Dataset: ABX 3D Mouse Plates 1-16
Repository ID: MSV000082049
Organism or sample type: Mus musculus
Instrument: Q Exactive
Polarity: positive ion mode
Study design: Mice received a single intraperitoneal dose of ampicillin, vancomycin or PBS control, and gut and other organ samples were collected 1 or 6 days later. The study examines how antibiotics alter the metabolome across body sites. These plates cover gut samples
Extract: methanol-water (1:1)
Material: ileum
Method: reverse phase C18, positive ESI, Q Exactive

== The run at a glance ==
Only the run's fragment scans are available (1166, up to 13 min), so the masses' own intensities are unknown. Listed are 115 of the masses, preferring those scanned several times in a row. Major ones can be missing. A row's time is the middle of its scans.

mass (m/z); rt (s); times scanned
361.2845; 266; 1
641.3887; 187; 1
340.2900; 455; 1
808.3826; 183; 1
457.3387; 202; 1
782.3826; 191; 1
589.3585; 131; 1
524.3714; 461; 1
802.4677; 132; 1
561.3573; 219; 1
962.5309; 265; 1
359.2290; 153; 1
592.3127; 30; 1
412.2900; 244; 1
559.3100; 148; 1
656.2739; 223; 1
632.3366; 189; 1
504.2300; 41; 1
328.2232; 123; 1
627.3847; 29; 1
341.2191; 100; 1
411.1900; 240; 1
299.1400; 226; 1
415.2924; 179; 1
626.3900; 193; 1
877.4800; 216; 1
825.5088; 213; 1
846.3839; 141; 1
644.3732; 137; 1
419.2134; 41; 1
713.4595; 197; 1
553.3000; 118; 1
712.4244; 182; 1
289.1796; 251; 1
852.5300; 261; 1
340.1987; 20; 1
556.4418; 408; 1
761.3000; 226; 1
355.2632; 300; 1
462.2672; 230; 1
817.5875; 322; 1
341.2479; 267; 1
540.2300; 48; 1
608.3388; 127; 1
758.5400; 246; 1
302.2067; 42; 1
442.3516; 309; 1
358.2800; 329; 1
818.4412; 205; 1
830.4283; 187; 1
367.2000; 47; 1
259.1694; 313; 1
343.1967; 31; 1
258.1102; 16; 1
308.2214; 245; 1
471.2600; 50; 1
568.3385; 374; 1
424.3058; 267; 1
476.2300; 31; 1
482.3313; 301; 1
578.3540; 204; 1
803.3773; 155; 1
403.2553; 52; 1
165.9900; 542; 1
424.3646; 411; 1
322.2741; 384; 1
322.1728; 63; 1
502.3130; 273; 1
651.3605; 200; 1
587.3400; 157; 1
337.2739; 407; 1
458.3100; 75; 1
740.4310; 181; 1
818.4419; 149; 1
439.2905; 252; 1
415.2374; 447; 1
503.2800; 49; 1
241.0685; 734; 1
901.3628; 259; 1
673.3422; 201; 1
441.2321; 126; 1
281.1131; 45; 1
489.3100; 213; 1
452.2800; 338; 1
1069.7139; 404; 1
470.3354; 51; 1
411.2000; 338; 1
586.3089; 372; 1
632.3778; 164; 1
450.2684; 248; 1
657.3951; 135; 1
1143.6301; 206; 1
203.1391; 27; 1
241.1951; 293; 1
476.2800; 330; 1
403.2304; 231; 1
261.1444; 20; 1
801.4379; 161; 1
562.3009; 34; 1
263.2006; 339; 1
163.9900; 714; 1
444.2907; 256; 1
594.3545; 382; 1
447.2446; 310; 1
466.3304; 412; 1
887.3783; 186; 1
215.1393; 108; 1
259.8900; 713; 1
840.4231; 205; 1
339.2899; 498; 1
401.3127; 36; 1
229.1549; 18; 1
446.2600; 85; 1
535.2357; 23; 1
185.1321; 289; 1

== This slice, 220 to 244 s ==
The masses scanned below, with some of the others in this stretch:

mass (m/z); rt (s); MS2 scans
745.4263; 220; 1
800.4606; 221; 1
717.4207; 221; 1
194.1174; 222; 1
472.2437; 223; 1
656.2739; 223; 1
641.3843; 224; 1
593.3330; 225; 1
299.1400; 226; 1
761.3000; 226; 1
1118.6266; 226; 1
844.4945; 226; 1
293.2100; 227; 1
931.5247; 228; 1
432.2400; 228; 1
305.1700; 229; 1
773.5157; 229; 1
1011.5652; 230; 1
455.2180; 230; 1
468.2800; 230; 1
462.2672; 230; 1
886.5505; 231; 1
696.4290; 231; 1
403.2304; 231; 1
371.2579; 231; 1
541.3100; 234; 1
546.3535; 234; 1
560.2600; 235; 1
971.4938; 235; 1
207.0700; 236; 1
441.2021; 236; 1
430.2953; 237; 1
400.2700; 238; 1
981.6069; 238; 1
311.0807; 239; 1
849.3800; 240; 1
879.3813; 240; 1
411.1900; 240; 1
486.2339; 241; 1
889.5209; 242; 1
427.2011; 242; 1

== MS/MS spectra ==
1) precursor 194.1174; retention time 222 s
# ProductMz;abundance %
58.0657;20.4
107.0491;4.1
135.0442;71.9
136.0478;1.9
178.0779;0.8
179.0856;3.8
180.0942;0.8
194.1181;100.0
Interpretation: [M]+ of C11H16NO2; best candidate, uncertain: (4-carboxyphenyl)methyl-trimethylazanium, C[N+](C)(C)Cc1ccc(C(=O)O)cc1.
Structure candidates for C11H16NO2 [M]+, most likely first: (4-carboxyphenyl)methyl-trimethylazanium, C[N+](C)(C)Cc1ccc(C(=O)O)cc1: 0.58 | (3-carboxyphenyl)methyl-trimethylazanium, C[N+](C)(C)Cc1cccc(C(=O)O)c1: 0.06 | something else: 0.36
Annotated peaks: m/z 194.1181 C11H16NO2+ (precursor) | m/z 135.0442 C8H7O2+ loss of C3H9N | m/z 107.0491 C7H7O+ loss of C4H9NO | m/z 58.0657 C3H8N+ loss of C8H8O2

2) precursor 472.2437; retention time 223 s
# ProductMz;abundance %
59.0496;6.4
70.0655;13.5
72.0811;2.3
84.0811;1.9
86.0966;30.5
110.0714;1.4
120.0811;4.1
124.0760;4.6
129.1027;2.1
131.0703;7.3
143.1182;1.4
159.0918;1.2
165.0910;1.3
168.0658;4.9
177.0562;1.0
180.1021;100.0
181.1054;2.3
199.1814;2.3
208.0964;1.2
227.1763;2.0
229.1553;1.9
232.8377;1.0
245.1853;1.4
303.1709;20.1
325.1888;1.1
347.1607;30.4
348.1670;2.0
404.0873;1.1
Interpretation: Tentative composition C25H34N3O6+. This ion alone may not settle the call.
Annotated peaks: m/z 347.1607 C18H23N2O5+ loss of C7H11NO | m/z 303.1709 C17H23N2O3+ loss of C8H11NO3 | m/z 180.1021 C10H14NO2+ | m/z 168.0658 C8H10NO3+ | m/z 131.0703 C6H11O3+ | m/z 124.0760 C7H10NO+ | m/z 120.0811 C8H10N+ | m/z 86.0966 C5H12N+ | m/z 70.0655 C4H8N+ | m/z 59.0496 C3H7O+

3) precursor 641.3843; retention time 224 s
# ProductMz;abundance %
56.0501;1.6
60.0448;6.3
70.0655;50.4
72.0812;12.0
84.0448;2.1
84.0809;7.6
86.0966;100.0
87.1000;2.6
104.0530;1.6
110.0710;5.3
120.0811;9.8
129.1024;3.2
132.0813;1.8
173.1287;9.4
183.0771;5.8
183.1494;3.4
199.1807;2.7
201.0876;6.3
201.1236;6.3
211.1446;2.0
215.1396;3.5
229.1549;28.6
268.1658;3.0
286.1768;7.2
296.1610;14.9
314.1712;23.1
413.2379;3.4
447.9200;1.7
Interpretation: Ion C30H53N6O9+, likely [M+H]+ of C30H52N6O9; structure open.
Annotated peaks: m/z 314.1712 C14H24N3O5+ | m/z 296.1610 C14H22N3O4+ | m/z 286.1768 C13H24N3O4+ | m/z 229.1549 C11H21N2O3+ | m/z 201.1236 C9H17N2O3+ | m/z 183.0771 C8H11N2O3+ | m/z 173.1287 C8H17N2O2+ | m/z 120.0811 C8H10N+ | m/z 110.0710 C5H8N3+ | m/z 86.0966 C5H12N+ | m/z 84.0809 C5H10N+ | m/z 72.0812 C4H10N+ | m/z 70.0655 C4H8N+ | m/z 60.0448 C2H6NO+

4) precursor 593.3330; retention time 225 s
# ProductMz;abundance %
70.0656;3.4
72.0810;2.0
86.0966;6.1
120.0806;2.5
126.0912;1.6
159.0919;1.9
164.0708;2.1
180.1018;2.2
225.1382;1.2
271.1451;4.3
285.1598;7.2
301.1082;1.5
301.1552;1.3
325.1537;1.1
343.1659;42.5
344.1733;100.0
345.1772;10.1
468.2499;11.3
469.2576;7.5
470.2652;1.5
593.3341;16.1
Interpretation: Ion C33H45N4O6+, likely [M+H]+ of C33H44N4O6; structure open.
Structure candidates for C33H44N4O6 [M+H]+, most likely first: CCC1=C(C)C(Cc2[nH]c(C=C3N=C(CC4NC(=O)C(C)C4CC)C(C)=C3CCC(=O)O)c(CCC(=O)O)c2C)NC1=O (in silico): 0.16 | something else: 0.84
Annotated peaks: m/z 593.3341 C33H45N4O6+ (precursor) | m/z 468.2499 C26H34N3O5+ loss of C7H11NO | m/z 344.1733 C19H24N2O4+• | m/z 343.1659 C19H23N2O4+ | m/z 285.1598 C17H21N2O2+ | m/z 271.1451 C16H19N2O2+ | m/z 86.0966 C5H12N+

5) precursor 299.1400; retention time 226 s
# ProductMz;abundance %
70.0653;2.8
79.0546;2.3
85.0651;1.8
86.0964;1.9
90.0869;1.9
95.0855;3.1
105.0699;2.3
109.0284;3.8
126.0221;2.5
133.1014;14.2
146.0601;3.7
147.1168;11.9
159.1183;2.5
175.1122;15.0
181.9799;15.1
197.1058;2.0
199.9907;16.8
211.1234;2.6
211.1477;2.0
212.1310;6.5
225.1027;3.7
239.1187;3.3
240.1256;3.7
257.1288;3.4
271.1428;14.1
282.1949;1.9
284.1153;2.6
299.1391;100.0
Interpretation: Tentative composition C17H19N2O3+. May be an in-source fragment.
Annotated peaks: m/z 299.1391 C17H19N2O3+ (precursor) | m/z 284.1153 C16H16N2O3+• | m/z 257.1288 C15H17N2O2+ loss of C2H2O | m/z 240.1256 C15H16N2O+• | m/z 239.1187 C15H15N2O+ loss of C2H4O2 | m/z 225.1027 C14H13N2O+ loss of C3H6O2 | m/z 212.1310 C14H16N2+• | m/z 211.1477 C16H19+ loss of CN2O3 | m/z 211.1234 C14H15N2+ loss of C3H4O3 | m/z 197.1058 C10H15NO3+• | m/z 175.1122 C12H15O+ loss of C5H4N2O2 | m/z 147.1168 C11H15+ loss of C6H4N2O3 | m/z 146.0601 C9H8NO+ loss of C8H11NO2 | m/z 133.1014 C10H13+ loss of C7H6N2O3 | m/z 109.0284 C6H5O2+ loss of C11H14N2O | m/z 105.0699 C8H9+ loss of C9H10N2O3 | m/z 95.0855 C7H11+ | m/z 86.0964 C5H12N+ | m/z 85.0651 C5H9O+ | m/z 79.0546 C6H7+ | m/z 70.0653 C4H8N+

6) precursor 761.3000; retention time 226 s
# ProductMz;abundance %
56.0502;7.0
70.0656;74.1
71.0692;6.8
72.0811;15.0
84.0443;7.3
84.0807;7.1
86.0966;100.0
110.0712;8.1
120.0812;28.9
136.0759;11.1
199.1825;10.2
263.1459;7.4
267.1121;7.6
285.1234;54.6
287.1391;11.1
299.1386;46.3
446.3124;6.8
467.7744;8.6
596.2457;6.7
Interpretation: Ion C39H45N4O12+, likely [M+H]+ of C39H44N4O12; structure open.
Structure candidates for C39H44N4O12 [M+H]+, most likely first: C=CC1=C(C)C(=CC2=NC(Cc3[nH]c(C=C4NC(=O)C(C)=C4C=C)c(C)c3CCC(=O)OC3OC(C(=O)O)C(O)C(O)C3O)C(CCC(=O)O)=C2C)NC1=O: 0.24 | Bilirubin glucuronide, C=CC1=C(C)C(=Cc2[nH]c(Cc3[nH]c(C=C4NC(=O)C(C)=C4C=C)c(C)c3CCC(=O)O)c(CCC(=O)OC3OC(C(=O)O)C(O)C(O)C3O)c2C)NC1=O: 0.21 | C=CC1=C(C)C(=Cc2[nH]c(Cc3[nH]c(C=C4NC(=O)C(C)=C4C=C)c(C)c3CCC(=O)OC3C(O)C(O)OC(C(=O)O)C3O)c(CCC(=O)O)c2C)NC1=O: 0.04 | C=CC1=C(C)C(=Cc2[nH]c(Cc3[nH]c(C=C4NC(=O)C(C)=C4C=C)c(C)c3CCC(=O)O)c(CCC(=O)OC3C(O)C(O)OC(C(=O)O)C3O)c2C)NC1=O: 0.04 | something else: 0.47
Annotated peaks: m/z 596.2457 C27H38N3O12+ loss of C12H7N | m/z 299.1386 C17H19N2O3+ | m/z 287.1391 C16H19N2O3+ | m/z 285.1234 C16H17N2O3+ | m/z 136.0759 C8H10NO+ | m/z 120.0812 C8H10N+ | m/z 110.0712 C5H8N3+ | m/z 86.0966 C5H12N+ | m/z 84.0807 C5H10N+ | m/z 84.0443 C4H6NO+ | m/z 72.0811 C4H10N+ | m/z 70.0656 C4H8N+ | m/z 56.0502 C3H6N+

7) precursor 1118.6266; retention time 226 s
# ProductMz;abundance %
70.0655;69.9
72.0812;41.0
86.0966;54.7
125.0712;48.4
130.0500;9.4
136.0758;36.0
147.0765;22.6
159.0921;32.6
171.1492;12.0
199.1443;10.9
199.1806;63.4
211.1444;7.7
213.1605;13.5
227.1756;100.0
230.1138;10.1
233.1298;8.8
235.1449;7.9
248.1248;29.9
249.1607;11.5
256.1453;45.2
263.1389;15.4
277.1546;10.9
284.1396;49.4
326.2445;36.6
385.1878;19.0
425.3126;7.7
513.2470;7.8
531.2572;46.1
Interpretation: Tentative composition C56H84N11O13+.
Annotated peaks: m/z 326.2445 C17H32N3O3+ | m/z 284.1396 C16H18N3O2+ | m/z 277.1546 C15H21N2O3+ | m/z 263.1389 C14H19N2O3+ | m/z 256.1453 C15H18N3O+ | m/z 249.1607 C14H21N2O2+ | m/z 235.1449 C13H19N2O2+ | m/z 230.1138 C9H16N3O4+ | m/z 227.1756 C12H23N2O2+ | m/z 213.1605 C11H21N2O2+ | m/z 211.1444 C11H19N2O2+ | m/z 199.1806 C11H23N2O+ | m/z 199.1443 C10H19N2O2+ | m/z 171.1492 C9H19N2O+ | m/z 159.0921 C10H11N2+ | m/z 147.0765 C5H11N2O3+ | m/z 136.0758 C8H10NO+ | m/z 130.0500 C5H8NO3+ | m/z 125.0712 C6H9N2O+ | m/z 86.0966 C5H12N+ | m/z 72.0812 C4H10N+ | m/z 70.0655 C4H8N+

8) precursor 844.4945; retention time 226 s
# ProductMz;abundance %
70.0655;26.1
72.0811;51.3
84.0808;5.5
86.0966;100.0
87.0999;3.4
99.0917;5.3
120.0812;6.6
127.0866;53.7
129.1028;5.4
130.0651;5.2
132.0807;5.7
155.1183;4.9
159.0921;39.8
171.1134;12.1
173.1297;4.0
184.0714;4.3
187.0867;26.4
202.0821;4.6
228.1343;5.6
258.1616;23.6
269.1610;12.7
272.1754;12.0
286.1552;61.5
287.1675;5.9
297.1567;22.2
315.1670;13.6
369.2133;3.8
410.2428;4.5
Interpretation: Tentative composition C41H66N9O10+. Class: Polypeptides. A better scan would help confirm this.
Annotated peaks: m/z 287.1675 C7H23N6O6+ | m/z 286.1552 C16H20N3O2+ | m/z 272.1754 C16H22N3O+ | m/z 269.1610 C12H21N4O3+ | m/z 258.1616 C17H22O2+• | m/z 228.1343 C10H18N3O3+ | m/z 202.0821 C7H12N3O4+ | m/z 187.0867 C11H11N2O+ | m/z 184.0714 C7H10N3O3+ | m/z 171.1134 C8H15N2O2+ | m/z 159.0921 C10H11N2+ | m/z 155.1183 C8H15N2O+ | m/z 132.0807 C9H10N+ | m/z 130.0651 C9H8N+ | m/z 127.0866 C6H11N2O+ | m/z 120.0812 C8H10N+ | m/z 99.0917 C5H11N2+ | m/z 86.0966 C5H12N+ | m/z 84.0808 C5H10N+ | m/z 72.0811 C4H10N+ | m/z 70.0655 C4H8N+

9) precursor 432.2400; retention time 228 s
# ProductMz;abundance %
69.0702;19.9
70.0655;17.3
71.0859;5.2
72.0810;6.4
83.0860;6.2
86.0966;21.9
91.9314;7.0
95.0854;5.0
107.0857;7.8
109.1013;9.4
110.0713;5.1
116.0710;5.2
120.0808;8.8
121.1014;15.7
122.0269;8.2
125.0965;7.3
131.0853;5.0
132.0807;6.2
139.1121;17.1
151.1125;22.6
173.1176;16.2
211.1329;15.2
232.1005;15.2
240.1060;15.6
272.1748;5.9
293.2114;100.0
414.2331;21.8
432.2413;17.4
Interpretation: Tentative composition C21H38NO6S+. This ion alone may not settle the call.
Annotated peaks: m/z 432.2413 C21H38NO6S+ (precursor) | m/z 293.2114 C18H29O3+ loss of C3H9NO3S | m/z 240.1060 C12H18NO2S+ loss of C9H20O4 | m/z 232.1005 C10H18NO3S+ | m/z 211.1329 C12H19O3+ | m/z 173.1176 C9H17O3+ | m/z 151.1125 C10H15O+ | m/z 139.1121 C9H15O+ | m/z 132.0807 C9H10N+ | m/z 131.0853 C10H11+ | m/z 125.0965 C8H13O+ | m/z 122.0269 C3H8NO2S+ | m/z 121.1014 C9H13+ | m/z 120.0808 C8H10N+ | m/z 116.0710 C5H10NO2+ | m/z 109.1013 C8H13+ | m/z 107.0857 C8H11+ | m/z 95.0854 C7H11+ | m/z 86.0966 C5H12N+ | m/z 83.0860 C6H11+ | m/z 72.0810 C4H10N+ | m/z 71.0859 C5H11+ | m/z 70.0655 C4H8N+ | m/z 69.0702 C5H9+

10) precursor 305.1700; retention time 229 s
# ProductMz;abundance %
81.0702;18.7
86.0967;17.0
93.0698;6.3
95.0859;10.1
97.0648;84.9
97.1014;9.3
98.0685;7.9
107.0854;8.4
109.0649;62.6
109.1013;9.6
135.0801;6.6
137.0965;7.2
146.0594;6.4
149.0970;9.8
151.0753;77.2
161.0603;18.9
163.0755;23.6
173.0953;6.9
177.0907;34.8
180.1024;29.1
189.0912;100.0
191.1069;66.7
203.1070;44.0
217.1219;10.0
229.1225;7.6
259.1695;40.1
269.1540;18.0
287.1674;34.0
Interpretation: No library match. Ranked ion formulas (unconfirmed): C13H25N2O6+ 0.09. Fragments with one fitting formula: 137.0965 C9H13O+, 109.1013 C8H13+, 109.0649 C7H9O+, 107.0854 C8H11+, 97.1014 C7H13+, 97.0648 C6H9O+, 95.0859 C7H11+, 93.0698 C7H9+, 86.0967 C5H12N+, 81.0702 C6H9+. Often a marker: 86.0967 (leucine or isoleucine immonium); isomers are possible.

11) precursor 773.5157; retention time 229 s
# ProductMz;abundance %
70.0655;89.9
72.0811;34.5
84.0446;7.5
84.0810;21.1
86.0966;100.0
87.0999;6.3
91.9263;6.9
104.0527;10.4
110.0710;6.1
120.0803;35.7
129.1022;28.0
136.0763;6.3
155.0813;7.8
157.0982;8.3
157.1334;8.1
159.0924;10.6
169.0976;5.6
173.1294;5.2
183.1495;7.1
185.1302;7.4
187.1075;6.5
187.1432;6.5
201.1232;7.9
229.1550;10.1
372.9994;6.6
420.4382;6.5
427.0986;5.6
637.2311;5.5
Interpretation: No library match. Formula: undetermined. Fragments with one fitting formula: 169.0976 C8H13N2O2+, 159.0924 C10H11N2+, 157.1334 C8H17N2O+, 155.0813 C7H11N2O2+, 136.0763 C8H10NO+, 110.0710 C5H8N3+, 86.0966 C5H12N+, 84.0810 C5H10N+, 84.0446 C4H6NO+, 72.0811 C4H10N+, 70.0655 C4H8N+. Often a marker: 86.0966 (leucine or isoleucine immonium), 84.0810 (lysine or pipecolate immonium), 70.0655 (proline immonium); isomers are possible.

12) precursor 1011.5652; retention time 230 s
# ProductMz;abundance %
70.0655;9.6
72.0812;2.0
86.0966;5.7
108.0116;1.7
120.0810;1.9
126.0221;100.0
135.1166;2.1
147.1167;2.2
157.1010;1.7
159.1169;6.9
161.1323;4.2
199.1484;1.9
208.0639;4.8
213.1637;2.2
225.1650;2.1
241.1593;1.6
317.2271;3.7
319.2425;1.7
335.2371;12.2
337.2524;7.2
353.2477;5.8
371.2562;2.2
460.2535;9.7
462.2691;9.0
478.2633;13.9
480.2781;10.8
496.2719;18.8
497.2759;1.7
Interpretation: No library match. Formula: undetermined. Fragments with one fitting formula: 159.1169 C12H15+, 86.0966 C5H12N+, 70.0655 C4H8N+.

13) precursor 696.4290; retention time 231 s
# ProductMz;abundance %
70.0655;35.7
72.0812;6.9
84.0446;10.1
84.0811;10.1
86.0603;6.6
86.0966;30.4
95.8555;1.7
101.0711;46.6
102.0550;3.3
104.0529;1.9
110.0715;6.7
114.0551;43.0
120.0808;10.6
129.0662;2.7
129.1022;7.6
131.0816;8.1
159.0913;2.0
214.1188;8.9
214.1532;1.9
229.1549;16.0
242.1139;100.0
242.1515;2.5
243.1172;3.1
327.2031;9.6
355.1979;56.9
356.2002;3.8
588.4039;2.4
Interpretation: Tentative composition C33H58N7O9+.
Annotated peaks: m/z 327.2031 C15H27N4O4+ | m/z 242.1139 C10H16N3O4+ | m/z 229.1549 C11H21N2O3+ | m/z 214.1188 C9H16N3O3+ | m/z 131.0816 C5H11N2O2+ | m/z 120.0808 C8H10N+ | m/z 114.0551 C5H8NO2+ | m/z 110.0715 C5H8N3+ | m/z 101.0711 C4H9N2O+ | m/z 86.0966 C5H12N+ | m/z 86.0603 C4H8NO+ | m/z 84.0811 C5H10N+ | m/z 84.0446 C4H6NO+ | m/z 72.0812 C4H10N+ | m/z 70.0655 C4H8N+

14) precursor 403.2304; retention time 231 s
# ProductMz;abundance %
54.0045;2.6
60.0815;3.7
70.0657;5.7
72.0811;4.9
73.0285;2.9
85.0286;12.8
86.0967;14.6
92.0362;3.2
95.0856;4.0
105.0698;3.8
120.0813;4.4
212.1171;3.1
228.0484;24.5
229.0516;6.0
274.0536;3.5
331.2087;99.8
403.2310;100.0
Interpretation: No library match. Formula: undetermined. Fragments with one fitting formula: 86.0967 C5H12N+, 85.0286 C4H5O2+, 70.0657 C4H8N+.

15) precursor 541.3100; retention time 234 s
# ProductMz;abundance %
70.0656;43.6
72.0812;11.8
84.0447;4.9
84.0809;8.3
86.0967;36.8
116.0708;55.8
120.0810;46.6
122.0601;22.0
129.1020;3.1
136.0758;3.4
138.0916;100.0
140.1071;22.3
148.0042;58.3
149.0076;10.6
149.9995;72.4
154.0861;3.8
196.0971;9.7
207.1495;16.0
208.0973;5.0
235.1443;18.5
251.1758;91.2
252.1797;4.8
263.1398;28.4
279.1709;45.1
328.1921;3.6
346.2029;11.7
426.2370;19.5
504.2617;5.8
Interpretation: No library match. Formula: undetermined. Fragments with one fitting formula: 140.1071 C8H14NO+, 138.0916 C8H12NO+, 122.0601 C7H8NO+, 120.0810 C8H10N+, 116.0708 C5H10NO2+, 86.0967 C5H12N+, 84.0809 C5H10N+, 72.0812 C4H10N+, 70.0656 C4H8N+. Often a marker: 120.0810 (phenylalanine immonium), 86.0967 (leucine or isoleucine immonium), 70.0656 (proline immonium); isomers are possible.

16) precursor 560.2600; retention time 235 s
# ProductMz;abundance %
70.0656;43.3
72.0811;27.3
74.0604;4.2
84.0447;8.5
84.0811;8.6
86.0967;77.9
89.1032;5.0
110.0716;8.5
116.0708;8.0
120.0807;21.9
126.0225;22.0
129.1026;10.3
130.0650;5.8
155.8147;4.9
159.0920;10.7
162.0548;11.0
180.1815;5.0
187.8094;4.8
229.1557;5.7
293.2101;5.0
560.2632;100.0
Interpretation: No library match. Ranked ion formulas (unconfirmed): C28H38N3O9+ 0.19. Fragments with one fitting formula: 159.0920 C10H11N2+, 130.0650 C9H8N+, 120.0807 C8H10N+, 116.0708 C5H10NO2+, 110.0716 C5H8N3+, 86.0967 C5H12N+, 84.0811 C5H10N+, 84.0447 C4H6NO+, 74.0604 C3H8NO+, 72.0811 C4H10N+, 70.0656 C4H8N+. Often a marker: 120.0807 (phenylalanine immonium), 86.0967 (leucine or isoleucine immonium), 70.0656 (proline immonium); isomers are possible.

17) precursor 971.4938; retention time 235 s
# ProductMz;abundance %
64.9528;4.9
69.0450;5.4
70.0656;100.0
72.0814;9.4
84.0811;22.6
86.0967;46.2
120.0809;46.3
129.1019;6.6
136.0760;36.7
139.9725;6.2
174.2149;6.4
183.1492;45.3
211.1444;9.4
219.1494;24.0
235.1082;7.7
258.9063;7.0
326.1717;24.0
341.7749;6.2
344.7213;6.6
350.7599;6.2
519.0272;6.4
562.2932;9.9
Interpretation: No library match. Formula: undetermined. Fragments with one fitting formula: 136.0760 C8H10NO+, 120.0809 C8H10N+, 86.0967 C5H12N+, 84.0811 C5H10N+, 72.0814 C4H10N+, 70.0656 C4H8N+, 69.0450 C3H5N2+. Often a marker: 136.0760 (tyrosine immonium), 120.0809 (phenylalanine immonium), 86.0967 (leucine or isoleucine immonium); isomers are possible.

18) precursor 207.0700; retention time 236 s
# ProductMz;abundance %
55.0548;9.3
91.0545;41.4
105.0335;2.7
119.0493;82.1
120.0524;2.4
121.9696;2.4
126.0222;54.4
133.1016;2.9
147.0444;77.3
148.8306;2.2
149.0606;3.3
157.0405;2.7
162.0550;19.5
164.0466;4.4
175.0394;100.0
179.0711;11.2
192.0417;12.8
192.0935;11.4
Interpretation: Likely calcium adduct ion: CaC7H18NOCl+.

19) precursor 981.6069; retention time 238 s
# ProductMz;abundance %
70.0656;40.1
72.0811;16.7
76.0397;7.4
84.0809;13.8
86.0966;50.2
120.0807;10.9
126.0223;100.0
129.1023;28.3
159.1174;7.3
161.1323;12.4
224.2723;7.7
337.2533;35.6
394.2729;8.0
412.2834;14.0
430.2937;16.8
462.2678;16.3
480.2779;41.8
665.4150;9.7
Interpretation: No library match. Formula: undetermined. Fragments with one fitting formula: 161.1323 C12H17+, 159.1174 C12H15+, 120.0807 C8H10N+, 86.0966 C5H12N+, 84.0809 C5H10N+, 76.0397 C2H6NO2+, 72.0811 C4H10N+, 70.0656 C4H8N+. Often a marker: 86.0966 (leucine or isoleucine immonium), 70.0656 (proline immonium); isomers are possible.

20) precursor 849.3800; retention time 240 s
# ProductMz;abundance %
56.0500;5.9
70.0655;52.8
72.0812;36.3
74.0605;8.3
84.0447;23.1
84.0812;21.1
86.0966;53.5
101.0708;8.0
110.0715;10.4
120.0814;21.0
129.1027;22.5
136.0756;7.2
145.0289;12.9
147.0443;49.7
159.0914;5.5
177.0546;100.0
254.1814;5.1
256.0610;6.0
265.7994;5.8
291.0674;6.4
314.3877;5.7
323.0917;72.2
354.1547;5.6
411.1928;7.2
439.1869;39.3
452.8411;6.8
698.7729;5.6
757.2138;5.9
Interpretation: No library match. Formula: undetermined. Fragments with one fitting formula: 159.0914 C10H11N2+, 136.0756 C8H10NO+, 120.0814 C8H10N+, 110.0715 C5H8N3+, 101.0708 C4H9N2O+, 86.0966 C5H12N+, 84.0812 C5H10N+, 84.0447 C4H6NO+, 74.0605 C3H8NO+, 72.0812 C4H10N+, 70.0655 C4H8N+, 56.0500 C3H6N+. Often a marker: 120.0814 (phenylalanine immonium), 86.0966 (leucine or isoleucine immonium), 84.0812 (lysine or pipecolate immonium); isomers are possible.

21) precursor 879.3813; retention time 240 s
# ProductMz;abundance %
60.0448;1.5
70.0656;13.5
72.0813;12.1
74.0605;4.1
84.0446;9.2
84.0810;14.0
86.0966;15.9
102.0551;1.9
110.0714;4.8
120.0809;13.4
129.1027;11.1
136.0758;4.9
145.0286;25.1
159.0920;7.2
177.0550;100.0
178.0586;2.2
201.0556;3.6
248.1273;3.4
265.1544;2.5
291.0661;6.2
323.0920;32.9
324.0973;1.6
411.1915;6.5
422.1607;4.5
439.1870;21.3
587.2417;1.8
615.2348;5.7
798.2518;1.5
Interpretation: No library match. Formula: undetermined. Fragments with one fitting formula: 159.0920 C10H11N2+, 120.0809 C8H10N+, 86.0966 C5H12N+, 84.0810 C5H10N+, 84.0446 C4H6NO+, 72.0813 C4H10N+, 70.0656 C4H8N+. Often a marker: 86.0966 (leucine or isoleucine immonium); isomers are possible.

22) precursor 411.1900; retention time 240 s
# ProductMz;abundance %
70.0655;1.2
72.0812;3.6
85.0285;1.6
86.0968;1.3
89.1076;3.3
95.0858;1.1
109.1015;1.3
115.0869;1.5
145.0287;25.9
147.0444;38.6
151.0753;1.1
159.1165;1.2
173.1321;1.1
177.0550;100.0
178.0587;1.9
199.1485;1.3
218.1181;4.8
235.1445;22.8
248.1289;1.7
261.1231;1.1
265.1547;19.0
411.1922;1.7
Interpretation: [M+H]+ of C23H26N2O5, probably COc1cc(C=CC(=O)NCCCCNC(=O)C=Cc2ccc(O)cc2)ccc1O. Class: Cinnamic acids and derivatives.
Structure candidates for C23H26N2O5 [M+H]+, most likely first: COc1cc(C=CC(=O)NCCCCNC(=O)C=Cc2ccc(O)cc2)ccc1O: 0.72 | Coumaroyl feruloylputrescine, COc1cc(C=CC(=O)N(CCCCN)C(=O)C=Cc2ccc(O)cc2)ccc1O: 0.04 | something else: 0.24
Annotated peaks: m/z 411.1922 C23H27N2O5+ (precursor) | m/z 265.1547 C14H21N2O3+ loss of C9H6O2 | m/z 235.1445 C13H19N2O2+ loss of C10H8O3 | m/z 218.1181 C13H16NO2+ loss of C10H11NO3 | m/z 177.0550 C10H9O3+ feruloyl acylium | m/z 147.0444 C9H7O2+ coumaroyl acylium | m/z 145.0287 C9H5O2+

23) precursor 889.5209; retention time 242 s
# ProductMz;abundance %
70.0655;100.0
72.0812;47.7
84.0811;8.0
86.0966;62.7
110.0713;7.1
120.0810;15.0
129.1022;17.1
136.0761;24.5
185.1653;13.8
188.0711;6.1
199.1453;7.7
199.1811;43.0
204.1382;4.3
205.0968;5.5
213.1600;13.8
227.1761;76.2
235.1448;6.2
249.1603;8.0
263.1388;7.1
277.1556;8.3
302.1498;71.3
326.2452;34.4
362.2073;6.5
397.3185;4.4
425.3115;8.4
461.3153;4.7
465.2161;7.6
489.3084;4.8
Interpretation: [M+H]+ of C47H68N8O9; a weak lead is CC(C)CC(N)C(=O)NC(CC(C)C)C(=O)NC(C(=O)NC(C(=O)NC(Cc1ccc(O)cc1)C(=O)N1CCCC1C(=O)NC(Cc1c[nH]c2ccccc12)C(=O)O)C(C)C)C(C)C or something close to it.
Annotated peaks: m/z 465.2161 C26H25N8O+ | m/z 397.3185 C21H41N4O3+ | m/z 362.2073 C19H28N3O4+ | m/z 302.1498 C16H20N3O3+ | m/z 277.1556 C15H21N2O3+ | m/z 263.1388 C14H19N2O3+ | m/z 249.1603 C14H21N2O2+ | m/z 235.1448 C13H19N2O2+ | m/z 227.1761 C12H23N2O2+ | m/z 213.1600 C11H21N2O2+ | m/z 205.0968 C11H13N2O2+ | m/z 204.1382 C13H18NO+ | m/z 199.1811 C11H23N2O+ | m/z 199.1453 C10H19N2O2+ | m/z 188.0711 C11H10NO2+ | m/z 185.1653 C10H21N2O+ | m/z 136.0761 C8H10NO+ | m/z 120.0810 C8H10N+ | m/z 110.0713 C5H8N3+ | m/z 86.0966 C5H12N+ | m/z 84.0811 C5H10N+ | m/z 72.0812 C4H10N+ | m/z 70.0655 C4H8N+

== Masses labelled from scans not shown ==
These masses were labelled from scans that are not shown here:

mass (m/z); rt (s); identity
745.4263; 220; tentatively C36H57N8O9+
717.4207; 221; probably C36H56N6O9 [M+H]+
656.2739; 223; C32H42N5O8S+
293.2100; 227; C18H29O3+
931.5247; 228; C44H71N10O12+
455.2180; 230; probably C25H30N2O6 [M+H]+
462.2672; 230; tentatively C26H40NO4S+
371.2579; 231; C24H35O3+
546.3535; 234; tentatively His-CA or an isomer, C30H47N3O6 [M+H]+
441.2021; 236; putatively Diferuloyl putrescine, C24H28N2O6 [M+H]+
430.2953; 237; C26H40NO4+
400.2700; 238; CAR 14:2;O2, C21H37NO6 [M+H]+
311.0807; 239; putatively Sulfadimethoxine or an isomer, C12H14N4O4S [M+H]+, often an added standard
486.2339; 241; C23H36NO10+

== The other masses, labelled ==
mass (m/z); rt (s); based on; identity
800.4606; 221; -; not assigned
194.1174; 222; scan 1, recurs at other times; tentatively (4-carboxyphenyl)methyl-trimethylazanium, C11H16NO2 [M]+, usually a lab contaminant (perhaps background, or a peak's tail)
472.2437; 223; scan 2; tentatively C25H34N3O6+
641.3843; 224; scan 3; probably C30H52N6O9 [M+H]+
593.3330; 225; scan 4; probably C33H44N4O6 [M+H]+
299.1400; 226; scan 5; tentatively C17H19N2O3+
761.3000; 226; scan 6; probably C39H44N4O12 [M+H]+
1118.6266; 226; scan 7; tentatively C56H84N11O13+
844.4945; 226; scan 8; tentatively C41H66N9O10+
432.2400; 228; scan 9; tentatively C21H38NO6S+
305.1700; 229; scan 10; not assigned
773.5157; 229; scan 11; not assigned
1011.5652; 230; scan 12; not assigned
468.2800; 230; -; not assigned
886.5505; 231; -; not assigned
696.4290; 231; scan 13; tentatively C33H58N7O9+
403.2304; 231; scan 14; not assigned
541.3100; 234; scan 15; not assigned
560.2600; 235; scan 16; not assigned
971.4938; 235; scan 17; not assigned
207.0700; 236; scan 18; probably a calcium adduct ion
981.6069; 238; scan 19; not assigned
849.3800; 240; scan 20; not assigned
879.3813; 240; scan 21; not assigned
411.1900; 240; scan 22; likely COc1cc(C=CC(=O)NCCCCNC(=O)C=Cc2ccc(O)cc2)ccc1O, C23H26N2O5 [M+H]+
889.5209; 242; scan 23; tentatively CC(C)CC(N)C(=O)NC(CC(C)C)C(=O)NC(C(=O)NC(C(=O)NC(Cc1ccc(O)cc1)C(=O)N1CCCC1C(=O)NC(Cc1c[nH]c2ccccc12)C(=O)O)C(C)C)C(C)C or an isomer, C47H68N8O9 [M+H]+
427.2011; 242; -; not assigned